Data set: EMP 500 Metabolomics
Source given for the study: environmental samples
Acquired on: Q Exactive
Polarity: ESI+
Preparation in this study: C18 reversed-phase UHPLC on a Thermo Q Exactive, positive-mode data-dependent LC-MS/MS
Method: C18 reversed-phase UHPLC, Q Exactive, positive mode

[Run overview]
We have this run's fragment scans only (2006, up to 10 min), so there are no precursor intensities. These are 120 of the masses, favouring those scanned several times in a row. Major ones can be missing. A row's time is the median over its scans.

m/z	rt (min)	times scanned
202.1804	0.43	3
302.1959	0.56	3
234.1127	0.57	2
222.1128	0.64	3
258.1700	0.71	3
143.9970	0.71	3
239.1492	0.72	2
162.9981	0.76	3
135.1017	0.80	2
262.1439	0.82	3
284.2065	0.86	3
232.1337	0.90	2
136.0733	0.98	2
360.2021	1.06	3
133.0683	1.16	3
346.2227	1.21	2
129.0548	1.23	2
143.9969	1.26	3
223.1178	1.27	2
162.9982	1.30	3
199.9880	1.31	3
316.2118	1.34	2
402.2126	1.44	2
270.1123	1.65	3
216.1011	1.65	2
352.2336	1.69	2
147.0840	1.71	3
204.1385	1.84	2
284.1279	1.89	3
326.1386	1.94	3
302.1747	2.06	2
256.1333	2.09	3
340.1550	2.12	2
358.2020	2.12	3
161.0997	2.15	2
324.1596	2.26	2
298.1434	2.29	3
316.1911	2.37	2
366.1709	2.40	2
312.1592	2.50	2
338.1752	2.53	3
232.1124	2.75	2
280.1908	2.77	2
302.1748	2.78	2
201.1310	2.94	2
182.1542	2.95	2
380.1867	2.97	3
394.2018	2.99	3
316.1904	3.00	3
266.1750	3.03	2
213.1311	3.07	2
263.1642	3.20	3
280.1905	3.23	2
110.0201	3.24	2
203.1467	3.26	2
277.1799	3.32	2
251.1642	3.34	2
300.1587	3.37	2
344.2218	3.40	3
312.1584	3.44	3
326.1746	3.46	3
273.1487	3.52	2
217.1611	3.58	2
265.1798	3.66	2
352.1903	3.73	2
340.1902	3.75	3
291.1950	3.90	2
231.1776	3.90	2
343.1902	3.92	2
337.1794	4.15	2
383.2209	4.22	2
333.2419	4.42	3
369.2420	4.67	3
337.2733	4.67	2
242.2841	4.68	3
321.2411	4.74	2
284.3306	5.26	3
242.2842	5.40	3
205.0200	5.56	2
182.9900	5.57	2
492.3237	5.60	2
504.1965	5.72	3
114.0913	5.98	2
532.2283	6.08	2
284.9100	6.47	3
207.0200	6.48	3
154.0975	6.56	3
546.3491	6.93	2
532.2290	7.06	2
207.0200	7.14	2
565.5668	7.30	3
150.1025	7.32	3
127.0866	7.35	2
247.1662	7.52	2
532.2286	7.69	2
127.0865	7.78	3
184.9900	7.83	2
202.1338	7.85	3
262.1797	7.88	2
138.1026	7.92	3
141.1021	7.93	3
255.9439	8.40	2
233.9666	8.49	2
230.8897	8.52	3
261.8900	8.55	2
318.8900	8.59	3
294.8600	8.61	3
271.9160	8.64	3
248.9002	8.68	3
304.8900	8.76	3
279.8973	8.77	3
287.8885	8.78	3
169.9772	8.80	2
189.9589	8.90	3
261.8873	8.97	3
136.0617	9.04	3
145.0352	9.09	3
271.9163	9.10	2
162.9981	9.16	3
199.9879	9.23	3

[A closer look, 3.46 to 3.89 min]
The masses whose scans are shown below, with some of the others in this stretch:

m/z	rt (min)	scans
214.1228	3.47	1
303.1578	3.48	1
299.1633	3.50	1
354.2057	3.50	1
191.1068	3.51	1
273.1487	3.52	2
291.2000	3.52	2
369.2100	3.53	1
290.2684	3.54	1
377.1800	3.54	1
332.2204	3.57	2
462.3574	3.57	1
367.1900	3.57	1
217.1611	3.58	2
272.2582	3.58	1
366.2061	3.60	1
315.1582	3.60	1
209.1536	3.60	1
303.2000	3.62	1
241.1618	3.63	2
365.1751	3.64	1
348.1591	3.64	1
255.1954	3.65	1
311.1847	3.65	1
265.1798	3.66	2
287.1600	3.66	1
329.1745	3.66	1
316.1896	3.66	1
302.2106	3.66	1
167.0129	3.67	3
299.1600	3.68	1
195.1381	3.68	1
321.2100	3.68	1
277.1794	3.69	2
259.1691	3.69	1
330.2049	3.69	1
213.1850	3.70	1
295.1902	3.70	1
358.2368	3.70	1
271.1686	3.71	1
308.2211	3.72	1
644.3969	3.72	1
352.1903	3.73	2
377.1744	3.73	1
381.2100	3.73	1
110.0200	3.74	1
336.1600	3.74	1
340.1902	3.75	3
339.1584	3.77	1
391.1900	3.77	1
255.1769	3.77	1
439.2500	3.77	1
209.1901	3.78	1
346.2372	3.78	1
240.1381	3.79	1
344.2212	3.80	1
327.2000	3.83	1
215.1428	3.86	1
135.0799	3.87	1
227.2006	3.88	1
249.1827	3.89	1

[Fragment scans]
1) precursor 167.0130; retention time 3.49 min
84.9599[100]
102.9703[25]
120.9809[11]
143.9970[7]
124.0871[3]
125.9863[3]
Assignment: Likely calcium adduct ion: CaC5H7N2O2+. (p = 0.89)

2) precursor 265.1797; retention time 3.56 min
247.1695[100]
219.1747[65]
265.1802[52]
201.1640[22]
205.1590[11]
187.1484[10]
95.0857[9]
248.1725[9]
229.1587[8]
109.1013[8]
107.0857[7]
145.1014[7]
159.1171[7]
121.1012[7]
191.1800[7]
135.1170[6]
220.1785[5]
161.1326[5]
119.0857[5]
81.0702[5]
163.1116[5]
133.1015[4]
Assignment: Ion formula C16H25O3+; adduct and structure open. (p = 0.99).
Annotated peaks: 81.0702 C6H9+; 95.0857 C7H11+; 107.0857 C8H11+; 109.1013 C8H13+; 119.0857 C9H11+; 121.1012 C9H13+; 133.1015 C10H13+; 135.1170 C10H15+; 145.1014 C11H13+; 159.1171 C12H15+; 161.1326 C12H17+; 163.1116 C11H15O+; 187.1484 C14H19+ (C2H6O3 lost); 191.1800 C14H23+ (C2H2O3 lost); 201.1640 C15H21+ (CH2O2 + H2O lost); 205.1590 C14H21O+ (C2H4O2 lost); 219.1747 C15H23O+ (CH2O2 lost); 229.1587 C16H21O+ (2 H2O lost); 247.1695 C16H23O2+ (H2O lost); 265.1802 C16H25O3+ (precursor)

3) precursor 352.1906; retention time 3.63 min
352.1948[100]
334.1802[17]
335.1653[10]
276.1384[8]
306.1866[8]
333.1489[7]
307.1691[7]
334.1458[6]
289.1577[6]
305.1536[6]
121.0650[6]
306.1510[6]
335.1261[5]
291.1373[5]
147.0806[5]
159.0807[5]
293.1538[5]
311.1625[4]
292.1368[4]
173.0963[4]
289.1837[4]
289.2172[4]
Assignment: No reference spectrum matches. Candidate ion formulas, none certain: C22H26NO3+, score 0.86; C14H30N3O5S+, score 0.14. The first would be C22H25NO3 as [M+H]+. If C22H26NO3+: fragments: 335.1653 C22H23O3+, 334.1802 C22H24NO2+, 307.1691 C21H23O2+, 306.1866 C21H24NO+, 306.1510 C20H20NO2+, 305.1536 C21H21O2+, 293.1538 C20H21O2+, 291.1373 C20H19O2+, 289.1577 C21H21O+, 276.1384 C19H18NO+, 173.0963 C12H13O+, 159.0807 C11H11O+, 147.0806 C10H11O+, 121.0650 C8H9O+. Precursor loses NH3 to 335.1653, H2O to 334.1802, CH3NO to 307.1691, CH2O2 to 306.1866.

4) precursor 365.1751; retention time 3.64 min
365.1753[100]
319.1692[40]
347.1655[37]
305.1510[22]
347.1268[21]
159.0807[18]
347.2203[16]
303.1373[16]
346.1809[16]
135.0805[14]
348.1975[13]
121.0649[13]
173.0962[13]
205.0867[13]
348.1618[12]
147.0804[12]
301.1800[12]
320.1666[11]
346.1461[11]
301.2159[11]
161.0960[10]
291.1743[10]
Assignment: Ion formula C23H25O4+; adduct and structure open. (p = 0.97).
Annotated peaks: 121.0649 C8H9O+; 135.0805 C9H11O+; 147.0804 C10H11O+; 159.0807 C11H11O+; 161.0960 C11H13O+; 173.0962 C12H13O+; 205.0867 C12H13O3+; 291.1743 C21H23O+ (C2H2O3 lost); 303.1373 C21H19O2+ (C2H6O2 lost); 319.1692 C22H23O2+ (CH2O2 lost); 347.1655 C23H23O3+ (H2O lost); 365.1753 C23H25O4+ (precursor)

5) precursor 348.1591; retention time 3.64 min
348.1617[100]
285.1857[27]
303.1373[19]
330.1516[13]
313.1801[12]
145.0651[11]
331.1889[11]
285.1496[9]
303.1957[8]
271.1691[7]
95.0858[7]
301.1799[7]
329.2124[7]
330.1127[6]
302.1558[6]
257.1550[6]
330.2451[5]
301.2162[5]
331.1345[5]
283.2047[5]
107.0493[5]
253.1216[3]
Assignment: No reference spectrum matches. No formula scored well. Precursor loses CH3NO to 303.1373. By mass alone: 95.0858 C7H11+.

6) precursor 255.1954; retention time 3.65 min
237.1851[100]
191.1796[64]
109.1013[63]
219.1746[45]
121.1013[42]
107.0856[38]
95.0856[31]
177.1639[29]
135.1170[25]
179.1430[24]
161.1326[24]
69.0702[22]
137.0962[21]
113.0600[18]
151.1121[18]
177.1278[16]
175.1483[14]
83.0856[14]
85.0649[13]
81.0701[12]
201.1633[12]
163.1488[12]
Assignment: Ion formula C15H27O3+; adduct and structure open. (p = 1.00).
Annotated peaks: 69.0702 C5H9+; 81.0701 C6H9+; 83.0856 C6H11+; 85.0649 C5H9O+; 95.0856 C7H11+; 107.0856 C8H11+; 109.1013 C8H13+; 113.0600 C6H9O2+; 121.1013 C9H13+; 135.1170 C10H15+; 137.0962 C9H13O+; 151.1121 C10H15O+; 161.1326 C12H17+; 163.1488 C12H19+ (C3H8O3 lost); 175.1483 C13H19+; 177.1278 C12H17O+; 177.1639 C13H21+ (C2H6O3 lost); 179.1430 C12H19O+ (C3H8O2 lost); 191.1796 C14H23+ (CH2O2 + H2O lost); 201.1633 C15H21+ (3 H2O lost); 219.1746 C15H23O+ (2 H2O lost); 237.1851 C15H25O2+ (H2O lost)

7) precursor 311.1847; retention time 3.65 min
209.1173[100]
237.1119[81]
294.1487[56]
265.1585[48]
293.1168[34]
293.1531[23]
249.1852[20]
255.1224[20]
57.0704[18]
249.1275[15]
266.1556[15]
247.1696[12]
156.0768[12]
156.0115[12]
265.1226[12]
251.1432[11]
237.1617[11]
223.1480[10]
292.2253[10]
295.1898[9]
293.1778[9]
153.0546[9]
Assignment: Best ion formula, uncertain: C17H27O5+.

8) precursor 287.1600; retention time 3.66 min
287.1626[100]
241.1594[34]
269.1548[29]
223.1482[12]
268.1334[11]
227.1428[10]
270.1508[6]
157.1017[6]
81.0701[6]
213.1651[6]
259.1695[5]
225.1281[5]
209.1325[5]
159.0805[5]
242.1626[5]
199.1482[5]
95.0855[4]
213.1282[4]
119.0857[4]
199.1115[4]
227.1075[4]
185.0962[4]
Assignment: Best ion formula, uncertain: C16H24NaO3+. This ion alone may not settle the call.

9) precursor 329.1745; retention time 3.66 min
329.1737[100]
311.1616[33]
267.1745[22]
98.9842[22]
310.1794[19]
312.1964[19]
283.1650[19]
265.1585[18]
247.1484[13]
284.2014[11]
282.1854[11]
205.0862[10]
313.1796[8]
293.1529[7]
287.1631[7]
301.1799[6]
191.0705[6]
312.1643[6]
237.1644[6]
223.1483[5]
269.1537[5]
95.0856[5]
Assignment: Ion formula C20H25O4+; adduct and structure open.

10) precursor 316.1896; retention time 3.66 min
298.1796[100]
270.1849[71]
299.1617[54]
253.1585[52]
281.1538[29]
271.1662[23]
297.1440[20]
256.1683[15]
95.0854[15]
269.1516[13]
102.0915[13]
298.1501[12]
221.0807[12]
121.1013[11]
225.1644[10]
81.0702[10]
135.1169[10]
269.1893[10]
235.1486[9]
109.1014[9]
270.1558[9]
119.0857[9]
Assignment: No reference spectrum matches. No formula scored well. Precursor loses H2O to 298.1796, H2O + NH3 to 281.1538, CH2O2 to 270.1849, C2H4O2 to 256.1683. By mass alone: 135.1169 C10H15+, 121.1013 C9H13+, 119.0857 C9H11+, 109.1014 C8H13+, 95.0854 C7H11+, 81.0702 C6H9+.

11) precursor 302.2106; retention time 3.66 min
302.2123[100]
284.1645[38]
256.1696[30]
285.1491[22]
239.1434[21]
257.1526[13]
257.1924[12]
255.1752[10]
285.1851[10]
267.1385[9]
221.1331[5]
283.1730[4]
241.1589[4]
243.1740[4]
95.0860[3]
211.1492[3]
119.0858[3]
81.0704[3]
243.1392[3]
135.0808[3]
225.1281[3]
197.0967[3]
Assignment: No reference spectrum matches. No formula scored well. Precursor loses NH3 to 285.1851, C2H7N to 257.1526, C2H6O to 256.1696. By mass alone: 135.0808 C9H11O+, 119.0858 C9H11+, 95.0860 C7H11+, 81.0704 C6H9+.

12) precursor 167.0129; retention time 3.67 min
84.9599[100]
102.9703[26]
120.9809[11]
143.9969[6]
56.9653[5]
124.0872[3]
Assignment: Likely calcium adduct ion: CaC5H7N2O2+. (p = 0.89)

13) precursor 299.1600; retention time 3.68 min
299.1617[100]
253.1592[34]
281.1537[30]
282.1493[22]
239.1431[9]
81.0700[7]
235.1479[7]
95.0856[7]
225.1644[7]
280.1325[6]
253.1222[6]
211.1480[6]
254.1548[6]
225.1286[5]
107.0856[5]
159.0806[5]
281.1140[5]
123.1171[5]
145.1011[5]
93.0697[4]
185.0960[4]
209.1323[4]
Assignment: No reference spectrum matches. No formula scored well. By mass alone: 145.1011 C11H13+, 123.1171 C9H15+, 107.0856 C8H11+, 95.0856 C7H11+, 93.0697 C7H9+, 81.0700 C6H9+.

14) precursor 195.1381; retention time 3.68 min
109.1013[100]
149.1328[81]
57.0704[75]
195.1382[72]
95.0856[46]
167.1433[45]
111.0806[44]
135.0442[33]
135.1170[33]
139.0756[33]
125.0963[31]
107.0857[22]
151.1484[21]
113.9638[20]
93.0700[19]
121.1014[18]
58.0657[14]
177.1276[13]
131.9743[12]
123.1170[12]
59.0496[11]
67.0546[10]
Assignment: Ion formula C12H19O2+; adduct and structure open. (p = 1.00).
Annotated peaks: 57.0704 C4H9+; 59.0496 C3H7O+; 67.0546 C5H7+; 93.0700 C7H9+; 95.0856 C7H11+; 107.0857 C8H11+ (C4H8O2 lost); 109.1013 C8H13+ (C4H6O2 lost); 111.0806 C7H11O+ (C5H8O lost); 121.1014 C9H13+ (C3H6O2 lost); 123.1170 C9H15+ (C3H4O2 lost); 125.0963 C8H13O+ (C4H6O lost); 135.1170 C10H15+ (C2H4O2 lost); 139.0756 C8H11O2+ (C4H8 lost); 149.1328 C11H17+ (CH2O2 lost); 151.1484 C11H19+ (CO2 lost); 167.1433 C11H19O+ (CO lost); 177.1276 C12H17O+ (H2O lost); 195.1382 C12H19O2+ (precursor)

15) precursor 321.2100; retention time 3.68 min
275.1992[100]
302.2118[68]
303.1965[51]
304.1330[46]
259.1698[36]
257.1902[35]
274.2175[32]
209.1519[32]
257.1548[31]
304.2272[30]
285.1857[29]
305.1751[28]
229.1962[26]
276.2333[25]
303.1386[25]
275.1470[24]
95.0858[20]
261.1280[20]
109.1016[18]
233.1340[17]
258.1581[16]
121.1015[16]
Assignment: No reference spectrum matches. No formula scored well. By mass alone: 121.1015 C9H13+, 109.1016 C8H13+, 95.0858 C7H11+.

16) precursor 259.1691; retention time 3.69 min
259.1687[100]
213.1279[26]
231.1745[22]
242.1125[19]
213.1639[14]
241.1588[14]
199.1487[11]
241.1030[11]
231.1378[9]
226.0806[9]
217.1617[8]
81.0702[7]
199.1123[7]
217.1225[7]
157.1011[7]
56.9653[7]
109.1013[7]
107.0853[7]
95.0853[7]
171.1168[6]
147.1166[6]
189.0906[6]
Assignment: Ion formula C17H23O2+; adduct and structure open. (p = 0.99).
Annotated peaks: 81.0702 C6H9+; 95.0853 C7H11+; 107.0853 C8H11+; 109.1013 C8H13+; 147.1166 C11H15+; 157.1011 C12H13+; 171.1168 C13H15+ (C4H8O2 lost); 189.0906 C12H13O2+ (C5H10 lost); 199.1123 C14H15O+ (C3H8O lost); 199.1487 C15H19+ (C2H4O2 lost); 213.1279 C15H17O+ (C2H6O lost); 213.1639 C16H21+ (CH2O2 lost); 217.1225 C14H17O2+ (C3H6 lost); 231.1378 C15H19O2+ (C2H4 lost); 231.1745 C16H23O+ (CO lost); 241.1588 C17H21O+ (H2O lost); 259.1687 C17H23O2+ (precursor)

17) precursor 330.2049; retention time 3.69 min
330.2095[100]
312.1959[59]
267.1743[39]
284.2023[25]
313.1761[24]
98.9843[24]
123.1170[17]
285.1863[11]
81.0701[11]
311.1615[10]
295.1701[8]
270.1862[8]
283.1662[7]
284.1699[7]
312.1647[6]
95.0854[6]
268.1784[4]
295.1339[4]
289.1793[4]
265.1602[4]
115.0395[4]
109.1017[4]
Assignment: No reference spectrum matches. Candidate ion formulas, none certain: C20H28NO3+, score 0.83. The first would be C20H27NO3 as [M+H]+. If C20H28NO3+: fragment formulas: 312.1959 C20H26NO2+, 295.1701 C20H23O2+, 289.1793 C18H25O3+, 285.1863 C19H25O2+, 284.2023 C19H26NO+, 270.1862 C18H24NO+, 267.1743 C19H23O+, 265.1602 C19H21O+, 123.1170 C9H15+, 115.0395 C5H7O3+, 109.1017 C8H13+, 95.0854 C7H11+, 81.0701 C6H9+. Precursor loses H2O to 312.1959.

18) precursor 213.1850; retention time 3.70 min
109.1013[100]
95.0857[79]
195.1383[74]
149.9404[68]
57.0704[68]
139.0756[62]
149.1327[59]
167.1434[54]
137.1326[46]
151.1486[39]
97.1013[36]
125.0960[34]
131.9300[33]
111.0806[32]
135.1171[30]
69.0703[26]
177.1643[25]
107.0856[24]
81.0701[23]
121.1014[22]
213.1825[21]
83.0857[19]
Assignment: C13H25O2+; most likely C13H24O2 as [M+H]+. No structure assigned. (p = 0.98).
Annotated peaks: 57.0704 C4H9+; 69.0703 C5H9+; 81.0701 C6H9+; 83.0857 C6H11+; 95.0857 C7H11+; 97.1013 C7H13+; 107.0856 C8H11+; 109.1013 C8H13+; 111.0806 C7H11O+; 125.0960 C8H13O+ (C5H12O lost); 135.1171 C10H15+; 137.1326 C10H17+ (C3H8O2 lost); 149.1327 C11H17+; 151.1486 C11H19+ (C2H6O2 lost); 167.1434 C11H19O+ (C2H6O lost); 177.1643 C13H21+ (2 H2O lost)

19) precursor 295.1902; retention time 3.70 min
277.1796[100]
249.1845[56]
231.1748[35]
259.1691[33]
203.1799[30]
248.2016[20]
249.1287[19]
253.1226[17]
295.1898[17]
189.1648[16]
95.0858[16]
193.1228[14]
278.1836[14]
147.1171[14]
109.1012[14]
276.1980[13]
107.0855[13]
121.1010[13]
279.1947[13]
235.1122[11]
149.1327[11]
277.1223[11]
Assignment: C17H27O4+; most likely C17H26O4 as [M+H]+. No structure assigned. (p = 0.91).
Annotated peaks: 95.0858 C7H11+; 107.0855 C8H11+; 109.1012 C8H13+; 121.1010 C9H13+; 147.1171 C11H15+; 149.1327 C11H17+; 189.1648 C14H21+; 193.1228 C12H17O2+; 203.1799 C15H23+ (C2H4O4 lost); 231.1748 C16H23O+ (CH2O2 + H2O lost); 249.1845 C16H25O2+ (CH2O2 lost); 259.1691 C17H23O2+ (2 H2O lost); 277.1796 C17H25O3+ (H2O lost); 295.1898 C17H27O4+ (precursor)
Ranked candidates for C17H26O4 [M+H]+: 3,7,11-trimethyl-2,6,10-triene-1,14-tetradecyl dioic acid, CC(=CCCC(C)=CC(=O)O)CCC=C(C)CCC(=O)O: 0.06; CC1CCC2C(=CCCC2(C)C(=O)O)C1(C)CCC(=O)O: 0.04; none of these: 0.90

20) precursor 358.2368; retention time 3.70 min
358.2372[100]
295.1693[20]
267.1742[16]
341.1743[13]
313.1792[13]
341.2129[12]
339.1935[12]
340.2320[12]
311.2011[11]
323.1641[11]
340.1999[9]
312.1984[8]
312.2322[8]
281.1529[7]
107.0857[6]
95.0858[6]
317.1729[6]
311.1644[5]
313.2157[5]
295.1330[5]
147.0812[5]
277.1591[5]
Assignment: Best ion formula, uncertain: C22H32NO3+. (p = 0.81).
Annotated peaks: 95.0858 C7H11+; 107.0857 C8H11+; 147.0812 C10H11O+; 267.1742 C19H23O+ (C3H9NO2 lost); 277.1591 C20H21O+; 281.1529 C19H21O2+; 295.1693 C20H23O2+; 311.2011 C21H27O2+ (CH5NO lost); 312.2322 C21H30NO+ (CH2O2 lost); 313.1792 C20H25O3+ (C2H7N lost); 313.2157 C21H29O2+ (CH3NO lost); 341.2129 C22H29O3+ (NH3 lost); 358.2372 C22H32NO3+ (precursor)
Ranked candidates for C22H31NO3 [M+H]+: CC1(O)CCC2C3CCC45OC4(C)C(=O)C(C#N)CC5(C)C3CCC21C: 0.10; none of these: 0.90

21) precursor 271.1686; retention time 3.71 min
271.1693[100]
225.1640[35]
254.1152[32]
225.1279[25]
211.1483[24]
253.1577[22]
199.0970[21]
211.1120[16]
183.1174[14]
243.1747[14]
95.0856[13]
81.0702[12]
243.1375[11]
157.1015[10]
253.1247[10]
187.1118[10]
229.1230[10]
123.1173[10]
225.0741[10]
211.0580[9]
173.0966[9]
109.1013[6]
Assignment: Ion formula C18H23O2+; adduct and structure open. (p = 0.94).
Annotated peaks: 81.0702 C6H9+; 95.0856 C7H11+; 109.1013 C8H13+; 123.1173 C9H15+; 157.1015 C12H13+; 173.0966 C12H13O+ (C6H10O lost); 183.1174 C14H15+ (C4H8O2 lost); 187.1118 C13H15O+ (C5H8O lost); 211.1120 C15H15O+ (C3H8O lost); 211.1483 C16H19+ (C2H4O2 lost); 225.1279 C16H17O+ (C2H6O lost); 225.1640 C17H21+ (CH2O2 lost); 229.1230 C15H17O2+ (C3H6 lost); 243.1375 C16H19O2+ (C2H4 lost); 243.1747 C17H23O+ (CO lost); 253.1577 C18H21O+ (H2O lost); 271.1693 C18H23O2+ (precursor)

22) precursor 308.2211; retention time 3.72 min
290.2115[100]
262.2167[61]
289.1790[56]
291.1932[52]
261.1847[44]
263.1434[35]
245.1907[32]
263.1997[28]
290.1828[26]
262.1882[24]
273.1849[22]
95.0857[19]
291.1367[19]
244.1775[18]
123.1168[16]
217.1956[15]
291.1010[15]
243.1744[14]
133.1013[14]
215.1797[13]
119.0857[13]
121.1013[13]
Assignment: Ion formula C18H30NO3+; adduct and structure open. (p = 0.93).
Annotated peaks: 95.0857 C7H11+; 119.0857 C9H11+; 121.1013 C9H13+; 123.1168 C9H15+; 133.1013 C10H13+; 215.1797 C16H23+ (C2H7NO3 lost); 217.1956 C16H25+ (C2H5NO3 lost); 243.1744 C17H23O+; 245.1907 C17H25O+ (CH5NO2 lost); 261.1847 C17H25O2+ (CH5NO lost); 262.2167 C17H28NO+ (CH2O2 lost); 263.1997 C17H27O2+ (CH3NO lost); 273.1849 C18H25O2+ (H2O + NH3 lost); 290.2115 C18H28NO2+ (H2O lost)

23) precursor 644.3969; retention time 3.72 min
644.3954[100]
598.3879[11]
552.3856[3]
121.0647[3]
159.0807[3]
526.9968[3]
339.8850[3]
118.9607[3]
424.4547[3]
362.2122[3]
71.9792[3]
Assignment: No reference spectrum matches. Candidate ion formulas, none certain: C40H54NO6+, score 0.18.

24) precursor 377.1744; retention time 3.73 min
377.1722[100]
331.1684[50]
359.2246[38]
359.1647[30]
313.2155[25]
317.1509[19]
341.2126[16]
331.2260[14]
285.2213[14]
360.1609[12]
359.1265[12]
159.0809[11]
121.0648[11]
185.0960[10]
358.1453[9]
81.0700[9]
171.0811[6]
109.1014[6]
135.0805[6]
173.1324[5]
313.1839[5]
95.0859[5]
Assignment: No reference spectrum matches. No formula scored well. Precursor loses H2O to 359.1647, CH2O2 to 331.1684. By mass alone: 173.1324 C13H17+, 109.1014 C8H13+, 95.0859 C7H11+, 81.0700 C6H9+.

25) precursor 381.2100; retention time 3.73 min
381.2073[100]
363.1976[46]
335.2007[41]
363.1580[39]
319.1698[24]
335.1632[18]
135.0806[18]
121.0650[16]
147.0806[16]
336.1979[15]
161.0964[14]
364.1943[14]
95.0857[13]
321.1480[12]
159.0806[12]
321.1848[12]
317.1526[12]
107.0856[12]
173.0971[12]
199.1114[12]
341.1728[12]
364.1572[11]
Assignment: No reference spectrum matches. No formula scored well. By mass alone: 107.0856 C8H11+, 95.0857 C7H11+.

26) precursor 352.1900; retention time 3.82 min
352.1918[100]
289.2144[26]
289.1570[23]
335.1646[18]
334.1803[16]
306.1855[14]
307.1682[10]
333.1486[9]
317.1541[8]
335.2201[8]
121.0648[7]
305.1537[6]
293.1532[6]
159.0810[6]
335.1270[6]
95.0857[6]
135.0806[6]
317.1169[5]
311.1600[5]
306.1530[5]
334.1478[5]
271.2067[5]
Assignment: Best ion formula, uncertain: C22H26NO3+.

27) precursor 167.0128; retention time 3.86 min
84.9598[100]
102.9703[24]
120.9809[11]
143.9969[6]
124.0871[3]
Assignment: Likely calcium adduct ion: CaC5H7N2O2+. (p = 0.89)

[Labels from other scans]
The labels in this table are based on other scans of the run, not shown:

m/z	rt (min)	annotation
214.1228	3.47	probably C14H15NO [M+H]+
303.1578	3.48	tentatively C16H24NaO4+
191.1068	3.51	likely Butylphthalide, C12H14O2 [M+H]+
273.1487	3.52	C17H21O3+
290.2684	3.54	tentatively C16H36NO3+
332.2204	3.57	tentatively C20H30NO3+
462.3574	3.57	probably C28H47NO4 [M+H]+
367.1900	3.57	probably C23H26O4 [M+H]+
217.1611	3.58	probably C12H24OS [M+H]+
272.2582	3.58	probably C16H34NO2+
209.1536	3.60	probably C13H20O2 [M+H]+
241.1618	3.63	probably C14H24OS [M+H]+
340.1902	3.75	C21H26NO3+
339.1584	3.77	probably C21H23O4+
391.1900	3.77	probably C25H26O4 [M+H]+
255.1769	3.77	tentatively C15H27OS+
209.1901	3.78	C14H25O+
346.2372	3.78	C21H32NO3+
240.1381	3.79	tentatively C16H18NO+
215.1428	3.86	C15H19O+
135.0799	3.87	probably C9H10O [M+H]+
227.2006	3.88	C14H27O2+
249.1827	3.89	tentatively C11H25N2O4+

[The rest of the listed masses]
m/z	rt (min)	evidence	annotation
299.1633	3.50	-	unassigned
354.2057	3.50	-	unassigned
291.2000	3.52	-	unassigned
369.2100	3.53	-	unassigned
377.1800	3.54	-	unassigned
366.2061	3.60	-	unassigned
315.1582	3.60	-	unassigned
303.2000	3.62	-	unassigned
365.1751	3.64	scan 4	C23H25O4+
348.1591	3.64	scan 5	unassigned
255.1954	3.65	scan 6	C15H27O3+
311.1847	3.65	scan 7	tentatively C17H27O5+
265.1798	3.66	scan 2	C16H25O3+
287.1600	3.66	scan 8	tentatively C16H24NaO3+
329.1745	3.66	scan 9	probably C20H25O4+
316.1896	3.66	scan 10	unassigned
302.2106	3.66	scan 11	unassigned
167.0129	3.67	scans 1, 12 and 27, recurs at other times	probably a calcium adduct ion (perhaps background, or a peak's tail)
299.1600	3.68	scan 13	unassigned
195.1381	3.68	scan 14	C12H19O2+
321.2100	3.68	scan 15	unassigned
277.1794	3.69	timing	probably [M+H-H2O]+ of the molecule that gives 295.1902 (C17H26O4)
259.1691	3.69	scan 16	C17H23O2+
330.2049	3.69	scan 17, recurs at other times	unassigned (perhaps background, or a peak's tail)
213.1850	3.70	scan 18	probably C13H24O2 [M+H]+
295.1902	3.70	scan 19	probably C17H26O4 [M+H]+
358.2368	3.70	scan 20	tentatively C22H32NO3+
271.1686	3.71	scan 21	C18H23O2+
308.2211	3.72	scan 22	C18H30NO3+
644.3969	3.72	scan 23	unassigned
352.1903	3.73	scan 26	tentatively C22H26NO3+
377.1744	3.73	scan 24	unassigned
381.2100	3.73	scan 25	unassigned
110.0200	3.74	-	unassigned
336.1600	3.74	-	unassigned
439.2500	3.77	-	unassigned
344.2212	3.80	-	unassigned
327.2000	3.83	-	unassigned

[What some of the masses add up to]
- At 3.70 min, 2 masses probably come from one molecule, C17H26O4: 295.1902 [M+H]+ and 277.1794 [M+H-H2O]+.